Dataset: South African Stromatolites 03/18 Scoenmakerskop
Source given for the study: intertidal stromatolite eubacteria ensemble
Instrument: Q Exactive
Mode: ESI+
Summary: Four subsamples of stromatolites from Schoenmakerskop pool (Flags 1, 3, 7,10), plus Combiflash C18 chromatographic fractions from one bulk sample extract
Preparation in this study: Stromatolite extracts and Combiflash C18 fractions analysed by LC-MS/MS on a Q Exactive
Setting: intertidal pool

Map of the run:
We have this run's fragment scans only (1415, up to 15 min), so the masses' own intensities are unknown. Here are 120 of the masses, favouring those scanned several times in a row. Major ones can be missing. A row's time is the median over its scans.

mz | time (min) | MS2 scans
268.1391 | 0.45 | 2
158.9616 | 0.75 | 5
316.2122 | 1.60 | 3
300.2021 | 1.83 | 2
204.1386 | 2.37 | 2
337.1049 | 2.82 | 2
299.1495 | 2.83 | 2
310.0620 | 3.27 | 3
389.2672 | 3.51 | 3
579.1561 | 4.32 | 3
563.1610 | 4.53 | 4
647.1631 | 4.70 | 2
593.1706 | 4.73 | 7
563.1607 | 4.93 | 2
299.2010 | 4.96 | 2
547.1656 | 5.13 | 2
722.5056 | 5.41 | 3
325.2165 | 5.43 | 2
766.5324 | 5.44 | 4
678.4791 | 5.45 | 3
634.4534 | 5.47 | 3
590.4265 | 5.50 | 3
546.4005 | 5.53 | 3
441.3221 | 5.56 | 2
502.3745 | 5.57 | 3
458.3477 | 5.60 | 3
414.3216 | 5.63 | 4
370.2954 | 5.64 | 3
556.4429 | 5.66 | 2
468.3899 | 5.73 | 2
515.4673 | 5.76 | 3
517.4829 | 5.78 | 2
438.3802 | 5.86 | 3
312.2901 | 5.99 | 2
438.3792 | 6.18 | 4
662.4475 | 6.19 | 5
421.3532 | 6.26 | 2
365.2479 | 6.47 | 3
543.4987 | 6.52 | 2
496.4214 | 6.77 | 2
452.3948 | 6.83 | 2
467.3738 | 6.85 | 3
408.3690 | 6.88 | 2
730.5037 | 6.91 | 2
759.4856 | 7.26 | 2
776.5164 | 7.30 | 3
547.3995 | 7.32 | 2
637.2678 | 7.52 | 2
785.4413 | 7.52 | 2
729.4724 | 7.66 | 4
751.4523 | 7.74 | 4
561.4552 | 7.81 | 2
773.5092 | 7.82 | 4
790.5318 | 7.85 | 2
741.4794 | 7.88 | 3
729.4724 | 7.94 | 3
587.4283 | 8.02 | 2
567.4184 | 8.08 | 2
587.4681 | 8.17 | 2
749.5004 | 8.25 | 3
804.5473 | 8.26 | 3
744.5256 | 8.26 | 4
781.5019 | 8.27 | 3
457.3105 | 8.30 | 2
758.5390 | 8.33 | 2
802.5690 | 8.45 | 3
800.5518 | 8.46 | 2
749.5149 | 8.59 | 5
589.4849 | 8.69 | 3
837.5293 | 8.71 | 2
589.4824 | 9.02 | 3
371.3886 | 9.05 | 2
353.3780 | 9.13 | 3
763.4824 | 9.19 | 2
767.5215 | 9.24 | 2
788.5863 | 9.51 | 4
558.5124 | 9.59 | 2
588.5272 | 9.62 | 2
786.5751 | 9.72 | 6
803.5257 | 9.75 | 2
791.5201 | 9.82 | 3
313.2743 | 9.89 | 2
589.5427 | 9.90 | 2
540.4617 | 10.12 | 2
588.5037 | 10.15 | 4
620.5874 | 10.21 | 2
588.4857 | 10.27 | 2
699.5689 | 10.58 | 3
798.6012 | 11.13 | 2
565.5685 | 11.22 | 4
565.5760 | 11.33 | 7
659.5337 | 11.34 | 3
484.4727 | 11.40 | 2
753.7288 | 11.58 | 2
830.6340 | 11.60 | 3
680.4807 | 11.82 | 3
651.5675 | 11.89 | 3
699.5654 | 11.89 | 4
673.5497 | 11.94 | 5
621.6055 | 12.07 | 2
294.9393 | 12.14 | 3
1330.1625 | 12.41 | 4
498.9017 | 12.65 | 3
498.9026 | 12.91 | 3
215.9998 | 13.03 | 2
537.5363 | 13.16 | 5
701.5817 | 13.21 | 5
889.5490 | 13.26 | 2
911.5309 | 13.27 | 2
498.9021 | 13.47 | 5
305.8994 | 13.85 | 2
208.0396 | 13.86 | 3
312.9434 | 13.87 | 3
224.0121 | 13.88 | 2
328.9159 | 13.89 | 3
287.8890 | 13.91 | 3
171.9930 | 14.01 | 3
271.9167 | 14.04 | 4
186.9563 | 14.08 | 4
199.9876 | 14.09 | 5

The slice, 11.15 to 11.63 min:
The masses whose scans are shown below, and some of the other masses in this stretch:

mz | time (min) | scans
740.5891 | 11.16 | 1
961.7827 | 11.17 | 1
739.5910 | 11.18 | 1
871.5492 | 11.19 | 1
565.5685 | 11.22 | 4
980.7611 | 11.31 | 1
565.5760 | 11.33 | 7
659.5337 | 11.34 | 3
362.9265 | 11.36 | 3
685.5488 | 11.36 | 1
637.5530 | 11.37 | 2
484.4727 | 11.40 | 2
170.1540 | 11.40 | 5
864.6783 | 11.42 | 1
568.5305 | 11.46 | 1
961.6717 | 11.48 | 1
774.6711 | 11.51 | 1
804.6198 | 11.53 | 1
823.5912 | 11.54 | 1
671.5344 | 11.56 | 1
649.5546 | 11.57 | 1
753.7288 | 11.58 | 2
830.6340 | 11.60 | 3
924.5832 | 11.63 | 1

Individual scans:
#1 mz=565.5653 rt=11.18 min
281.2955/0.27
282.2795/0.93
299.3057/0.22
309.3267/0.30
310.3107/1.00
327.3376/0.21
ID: Likely N-[2-(hexadecanoylamino)ethyl]octadecanamide, CCCCCCCCCCCCCCCCCC(=O)NCCNC(=O)CCCCCCCCCCCCCCC or a close isomer (C36H72N2O2, [M+H]+). Estimated probability 0.73. Class: Fatty Acyls.
Assigned peaks:
281.2955: C18H37N2+
282.2795: C18H36NO+
299.3057: C18H39N2O+
309.3267: C20H41N2+
310.3107: C20H40NO+
327.3376: C20H43N2O+

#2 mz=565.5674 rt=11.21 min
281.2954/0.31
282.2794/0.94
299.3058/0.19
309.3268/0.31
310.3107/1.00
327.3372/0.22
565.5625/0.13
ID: Likely N-[2-(hexadecanoylamino)ethyl]octadecanamide, CCCCCCCCCCCCCCCCCC(=O)NCCNC(=O)CCCCCCCCCCCCCCC or a close isomer (C36H72N2O2, [M+H]+). Estimated probability 0.73.
Assigned peaks:
281.2954: C18H37N2+
282.2794: C18H36NO+
299.3058: C18H39N2O+
309.3268: C20H41N2+
310.3107: C20H40NO+
327.3372: C20H43N2O+
565.5625: precursor

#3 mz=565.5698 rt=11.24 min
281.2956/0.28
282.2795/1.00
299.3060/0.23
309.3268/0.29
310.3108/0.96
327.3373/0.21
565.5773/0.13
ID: Likely N-[2-(hexadecanoylamino)ethyl]octadecanamide, CCCCCCCCCCCCCCCCCC(=O)NCCNC(=O)CCCCCCCCCCCCCCC or a close isomer (C36H72N2O2, [M+H]+). Estimated probability 0.73. Class: Fatty Acyls.
Assigned peaks:
281.2956: C18H37N2+
282.2795: C18H36NO+
299.3060: C18H39N2O+
309.3268: C20H41N2+
310.3108: C20H40NO+
327.3373: C20H43N2O+

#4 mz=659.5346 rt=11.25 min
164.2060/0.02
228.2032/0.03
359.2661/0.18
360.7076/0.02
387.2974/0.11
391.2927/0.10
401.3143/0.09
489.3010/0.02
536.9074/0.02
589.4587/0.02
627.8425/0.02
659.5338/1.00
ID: Likely formula C38H72N2O5 ([M+Na]+, ion C38H72N2NaO5+). Estimated probability 0.83. Class: Carboxylic acids and derivatives. This ion alone may not settle the call.
Assigned peaks:
359.2661: C20H36N2NaO2+
387.2974: C22H40N2NaO2+
391.2927: C21H40N2NaO3+
401.3143: C23H42N2NaO2+
659.5338: precursor

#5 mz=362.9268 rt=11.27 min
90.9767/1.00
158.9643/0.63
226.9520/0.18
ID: Reads as salt cluster ion. Estimated probability 0.94.

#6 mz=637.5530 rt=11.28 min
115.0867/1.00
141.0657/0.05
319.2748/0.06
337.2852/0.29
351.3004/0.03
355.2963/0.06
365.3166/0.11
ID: Elutes with scan 4, and together they fit one molecule, C38H72N2O5, as [M+Na]+ there and [M+H]+ here. Tentatively CCCCCCCCC=CCCCCCCCCCC(=O)OC(CCCCCC)CCCCCC(=O)NC(CCCN)C(=O)O or a related isomer (C38H72N2O5, [M+H]+). Estimated probability 0.50. Class: Carboxylic acids and derivatives.
Assigned peaks:
115.0867: C5H11N2O+
141.0657: C6H9N2O2+
319.2748: C20H35N2O+
337.2852: C20H37N2O2+
355.2963: C20H39N2O3+
365.3166: C22H41N2O2+

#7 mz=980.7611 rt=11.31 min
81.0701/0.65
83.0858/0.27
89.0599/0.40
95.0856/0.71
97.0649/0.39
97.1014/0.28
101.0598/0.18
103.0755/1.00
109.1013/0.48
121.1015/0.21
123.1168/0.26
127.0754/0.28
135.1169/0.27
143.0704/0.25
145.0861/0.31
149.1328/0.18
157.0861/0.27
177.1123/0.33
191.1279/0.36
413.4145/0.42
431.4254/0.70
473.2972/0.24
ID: By mass alone: 157.0861 C8H13O3+, 149.1328 C11H17+, 145.0861 C7H13O3+, 143.0704 C7H11O3+, 135.1169 C10H15+, 127.0754 C7H11O2+, 123.1168 C9H15+, 121.1015 C9H13+, 109.1013 C8H13+, 103.0755 C5H11O2+, 101.0598 C5H9O2+, 97.1014 C7H13+, 97.0649 C6H9O+, 95.0856 C7H11+, 89.0599 C4H9O2+, 83.0858 C6H11+, 81.0701 C6H9+. Often a marker: 89.0599 (polyethylene glycol unit); isomers are possible.

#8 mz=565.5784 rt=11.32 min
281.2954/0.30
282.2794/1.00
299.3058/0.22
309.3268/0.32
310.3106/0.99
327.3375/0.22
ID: Formula candidates: C35H73N4O+ 0.59. If right, neutral C35H72N4O, [M+H]+. Under C35H73N4O+: fragment formulas: 327.3375 C20H43N2O+, 310.3106 C20H40NO+, 309.3268 C20H41N2+, 299.3058 C18H39N2O+, 282.2794 C18H36NO+, 281.2954 C18H37N2+.

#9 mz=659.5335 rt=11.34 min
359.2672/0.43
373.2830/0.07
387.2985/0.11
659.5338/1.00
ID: Comes out with scan 6, and together they fit one molecule, C38H72N2O5, as [M+H]+ there and [M+Na]+ here. That would make the ion C38H72N2NaO5+.
Assigned peaks:
359.2672: C20H36N2NaO2+
373.2830: C21H38N2NaO2+
387.2985: C22H40N2NaO2+
659.5338: precursor

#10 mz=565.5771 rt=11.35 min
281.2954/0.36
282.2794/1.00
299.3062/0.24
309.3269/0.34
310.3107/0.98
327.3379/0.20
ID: Formula candidates: C35H73N4O+ 0.31.

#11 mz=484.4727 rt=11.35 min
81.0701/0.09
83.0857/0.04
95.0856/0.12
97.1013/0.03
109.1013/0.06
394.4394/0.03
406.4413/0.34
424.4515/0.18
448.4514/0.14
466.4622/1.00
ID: A weak lead: Cer 30:0;O2, C30H61NO3, [M+H]+. Estimated probability 0.68.
Assigned peaks:
81.0701: C6H9+
83.0857: C6H11+
95.0856: C7H11+
109.1013: C8H13+
406.4413: C28H56N+
424.4515: C28H58NO+
448.4514: C30H58NO+
466.4622: C30H60NO2+

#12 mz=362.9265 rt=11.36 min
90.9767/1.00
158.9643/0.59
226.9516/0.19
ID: Reads as salt cluster ion. Estimated probability 0.80.

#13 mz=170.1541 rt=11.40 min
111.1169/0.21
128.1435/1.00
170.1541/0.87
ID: Likely formula C10H19NO ([M+H]+, ion C10H20NO+). Estimated probability 0.92.
Assigned peaks:
111.1169: C8H15+
128.1435: C8H18N+
170.1541: precursor

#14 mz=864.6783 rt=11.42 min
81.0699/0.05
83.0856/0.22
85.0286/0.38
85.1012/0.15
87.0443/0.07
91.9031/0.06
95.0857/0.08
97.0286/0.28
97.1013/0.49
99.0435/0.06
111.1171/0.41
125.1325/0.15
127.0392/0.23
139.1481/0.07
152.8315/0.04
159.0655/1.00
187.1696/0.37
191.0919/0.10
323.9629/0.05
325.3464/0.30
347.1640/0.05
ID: By mass alone: 159.0655 C7H11O4+, 139.1481 C10H19+, 127.0392 C6H7O3+, 125.1325 C9H17+, 111.1171 C8H15+, 97.1013 C7H13+, 97.0286 C5H5O2+, 95.0857 C7H11+, 87.0443 C4H7O2+, 85.1012 C6H13+, 85.0286 C4H5O2+, 83.0856 C6H11+, 81.0699 C6H9+.

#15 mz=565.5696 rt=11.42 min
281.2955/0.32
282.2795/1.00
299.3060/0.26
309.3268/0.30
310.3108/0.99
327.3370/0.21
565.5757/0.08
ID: Likely N-[2-(hexadecanoylamino)ethyl]octadecanamide, CCCCCCCCCCCCCCCCCC(=O)NCCNC(=O)CCCCCCCCCCCCCCC or a close isomer (C36H72N2O2, [M+H]+). Estimated probability 0.73.
Assigned peaks:
281.2955: C18H37N2+
282.2795: C18H36NO+
299.3060: C18H39N2O+
309.3268: C20H41N2+
310.3108: C20H40NO+
327.3370: C20H43N2O+

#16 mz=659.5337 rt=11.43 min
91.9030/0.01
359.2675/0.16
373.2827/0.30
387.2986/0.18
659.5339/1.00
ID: Appears at about the same time as scan 6, and together they fit one molecule, C38H72N2O5, as [M+H]+ there and [M+Na]+ here. That would make the ion C38H72N2NaO5+.
Assigned peaks:
359.2675: C20H36N2NaO2+
373.2827: C21H38N2NaO2+
387.2986: C22H40N2NaO2+
659.5339: precursor

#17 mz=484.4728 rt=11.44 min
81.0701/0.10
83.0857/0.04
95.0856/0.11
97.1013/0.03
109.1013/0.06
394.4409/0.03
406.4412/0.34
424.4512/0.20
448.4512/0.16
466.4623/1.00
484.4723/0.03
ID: A weak lead: Cer 30:0;O2, C30H61NO3, [M+H]+. Estimated probability 0.68.
Assigned peaks:
81.0701: C6H9+
95.0856: C7H11+
109.1013: C8H13+
406.4412: C28H56N+
424.4512: C28H58NO+
448.4512: C30H58NO+
466.4623: C30H60NO2+
484.4723: precursor

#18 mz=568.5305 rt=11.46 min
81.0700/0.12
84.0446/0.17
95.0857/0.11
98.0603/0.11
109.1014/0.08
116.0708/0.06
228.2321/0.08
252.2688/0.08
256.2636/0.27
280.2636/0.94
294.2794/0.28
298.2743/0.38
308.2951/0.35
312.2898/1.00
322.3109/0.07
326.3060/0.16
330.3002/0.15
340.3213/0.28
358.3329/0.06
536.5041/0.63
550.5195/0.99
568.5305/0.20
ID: Likely formula C35H69NO4 ([M+H]+, ion C35H70NO4+). Estimated probability 0.98.
Assigned peaks:
81.0700: C6H9+
84.0446: C4H6NO+
95.0857: C7H11+
98.0603: C5H8NO+
109.1014: C8H13+
116.0708: C5H10NO2+
228.2321: C14H30NO+
252.2688: C17H34N+
256.2636: C16H34NO+
280.2636: C18H34NO+
294.2794: C19H36NO+
298.2743: C18H36NO2+
308.2951: C20H38NO+
312.2898: C19H38NO2+
322.3109: C21H40NO+
326.3060: C20H40NO2+
330.3002: C19H40NO3+
340.3213: C21H42NO2+
358.3329: C21H44NO3+
536.5041: C34H66NO3+
550.5195: C35H68NO3+
568.5305: precursor

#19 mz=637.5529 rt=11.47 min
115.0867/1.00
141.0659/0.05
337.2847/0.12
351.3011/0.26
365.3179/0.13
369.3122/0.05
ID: This mass peaks at the same time as that of scan 4, and together they fit one molecule, C38H72N2O5, as [M+Na]+ there and [M+H]+ here. Tentatively CCCCCCCCC=CCCCCCCCCCC(=O)OC(CCCCCC)CCCCCC(=O)NC(CCCN)C(=O)O or a related isomer (C38H72N2O5, [M+H]+). Estimated probability 0.51. Class: Carboxylic acids and derivatives.
Assigned peaks:
115.0867: C5H11N2O+
141.0659: C6H9N2O2+
337.2847: C20H37N2O2+
351.3011: C21H39N2O2+
365.3179: C22H41N2O2+
369.3122: C21H41N2O3+

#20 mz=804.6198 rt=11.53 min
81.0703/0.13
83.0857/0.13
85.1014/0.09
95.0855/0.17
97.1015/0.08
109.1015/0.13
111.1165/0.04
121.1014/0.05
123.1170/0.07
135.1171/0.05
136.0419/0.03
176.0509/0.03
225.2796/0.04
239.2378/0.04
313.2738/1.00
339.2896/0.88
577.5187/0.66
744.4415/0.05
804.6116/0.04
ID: By mass alone: 135.1171 C10H15+, 123.1170 C9H15+, 121.1014 C9H13+, 109.1015 C8H13+, 97.1015 C7H13+, 95.0855 C7H11+, 85.1014 C6H13+, 83.0857 C6H11+, 81.0703 C6H9+.

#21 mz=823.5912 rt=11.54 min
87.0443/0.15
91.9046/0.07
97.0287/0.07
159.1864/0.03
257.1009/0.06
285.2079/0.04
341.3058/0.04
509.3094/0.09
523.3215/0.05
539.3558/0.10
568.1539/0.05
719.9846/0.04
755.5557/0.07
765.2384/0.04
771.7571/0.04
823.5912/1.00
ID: By mass alone: 97.0287 C5H5O2+, 87.0443 C4H7O2+.

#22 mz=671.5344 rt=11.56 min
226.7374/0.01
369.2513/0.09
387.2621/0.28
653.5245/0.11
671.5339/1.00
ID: Formula candidates: C34H76N2O8P+ 0.41; C39H72N2NaO5+ 0.14. Losses from the precursor: H2O to 653.5245.

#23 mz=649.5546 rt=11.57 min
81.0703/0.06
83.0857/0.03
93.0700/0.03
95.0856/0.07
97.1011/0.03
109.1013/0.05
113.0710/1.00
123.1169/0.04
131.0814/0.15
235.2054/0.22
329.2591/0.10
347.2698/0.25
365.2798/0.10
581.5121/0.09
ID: By mass alone: 131.0814 C5H11N2O2+, 113.0710 C5H9N2O+, 95.0856 C7H11+, 81.0703 C6H9+.

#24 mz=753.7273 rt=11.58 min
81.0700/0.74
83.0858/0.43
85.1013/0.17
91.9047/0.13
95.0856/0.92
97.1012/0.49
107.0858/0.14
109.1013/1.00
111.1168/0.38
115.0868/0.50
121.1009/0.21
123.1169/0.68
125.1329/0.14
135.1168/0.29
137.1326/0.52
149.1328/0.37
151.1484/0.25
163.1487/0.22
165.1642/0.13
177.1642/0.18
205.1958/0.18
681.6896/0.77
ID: By mass alone: 165.1642 C12H21+, 163.1487 C12H19+, 151.1484 C11H19+, 149.1328 C11H17+, 137.1326 C10H17+, 135.1168 C10H15+, 125.1329 C9H17+, 123.1169 C9H15+, 121.1009 C9H13+, 115.0868 C5H11N2O+, 111.1168 C8H15+, 109.1013 C8H13+, 107.0858 C8H11+, 97.1012 C7H13+, 95.0856 C7H11+, 85.1013 C6H13+, 83.0858 C6H11+, 81.0700 C6H9+.

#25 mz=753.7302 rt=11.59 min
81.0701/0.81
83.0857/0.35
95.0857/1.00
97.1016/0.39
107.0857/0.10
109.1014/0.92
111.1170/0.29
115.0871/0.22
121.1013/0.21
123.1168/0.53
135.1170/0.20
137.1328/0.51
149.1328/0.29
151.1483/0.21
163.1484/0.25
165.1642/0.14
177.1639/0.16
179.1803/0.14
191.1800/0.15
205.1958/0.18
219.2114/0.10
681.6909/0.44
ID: Formula candidates: C55H93+ 0.14. By mass alone: 165.1642 C12H21+, 163.1484 C12H19+, 151.1483 C11H19+, 149.1328 C11H17+, 137.1328 C10H17+, 135.1170 C10H15+, 123.1168 C9H15+, 121.1013 C9H13+, 115.0871 C5H11N2O+, 111.1170 C8H15+, 109.1014 C8H13+, 107.0857 C8H11+, 97.1016 C7H13+, 95.0857 C7H11+, 83.0857 C6H11+, 81.0701 C6H9+.

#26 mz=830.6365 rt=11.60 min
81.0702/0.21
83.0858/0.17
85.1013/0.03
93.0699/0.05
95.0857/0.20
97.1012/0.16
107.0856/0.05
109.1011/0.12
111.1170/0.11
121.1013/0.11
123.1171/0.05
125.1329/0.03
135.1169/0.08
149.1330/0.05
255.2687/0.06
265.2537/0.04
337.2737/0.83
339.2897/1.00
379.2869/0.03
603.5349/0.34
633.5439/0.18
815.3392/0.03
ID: By mass alone: 135.1169 C10H15+, 123.1171 C9H15+, 121.1013 C9H13+, 111.1170 C8H15+, 109.1011 C8H13+, 107.0856 C8H11+, 97.1012 C7H13+, 95.0857 C7H11+, 83.0858 C6H11+, 81.0702 C6H9+.

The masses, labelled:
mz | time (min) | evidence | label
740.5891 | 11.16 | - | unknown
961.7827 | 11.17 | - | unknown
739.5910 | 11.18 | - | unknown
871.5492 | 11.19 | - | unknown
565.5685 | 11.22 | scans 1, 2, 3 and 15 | likely N-[2-(hexadecanoylamino)ethyl]octadecanamide or an isomer, C36H72N2O2 [M+H]+, usually a lab contaminant
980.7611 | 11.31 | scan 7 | unknown
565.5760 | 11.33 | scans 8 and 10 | unknown
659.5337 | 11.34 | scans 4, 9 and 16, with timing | probably [M+Na]+ of the molecule that gives 637.5530 (C38H72N2O5)
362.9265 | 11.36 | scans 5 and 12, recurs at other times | probably a salt cluster ion (perhaps background, or a peak's tail)
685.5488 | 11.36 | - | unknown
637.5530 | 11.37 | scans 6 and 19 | tentatively CCCCCCCCC=CCCCCCCCCCC(=O)OC(CCCCCC)CCCCCC(=O)NC(CCCN)C(=O)O or an isomer, C38H72N2O5 [M+H]+
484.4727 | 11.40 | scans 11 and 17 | tentatively Cer 30:0;O2, C30H61NO3 [M+H]+
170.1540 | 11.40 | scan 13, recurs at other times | probably C10H19NO [M+H]+ (perhaps background, or a peak's tail)
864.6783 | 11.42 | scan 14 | unknown
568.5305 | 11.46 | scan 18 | probably C35H69NO4 [M+H]+
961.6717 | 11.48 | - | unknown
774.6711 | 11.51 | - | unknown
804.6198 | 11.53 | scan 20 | unknown
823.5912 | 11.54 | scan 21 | unknown
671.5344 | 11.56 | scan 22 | unknown
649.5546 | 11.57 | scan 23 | unknown
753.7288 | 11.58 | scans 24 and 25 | unknown
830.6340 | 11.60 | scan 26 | unknown
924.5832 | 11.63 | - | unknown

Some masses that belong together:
- At 11.37 min, 2 masses probably come from one molecule, tentatively CCCCCCCCC=CCCCCCCCCCC(=O)OC(CCCCCC)CCCCCC(=O)NC(CCCN)C(=O)O or an isomer (C38H72N2O5): 637.5530 [M+H]+ and 659.5337 [M+Na]+.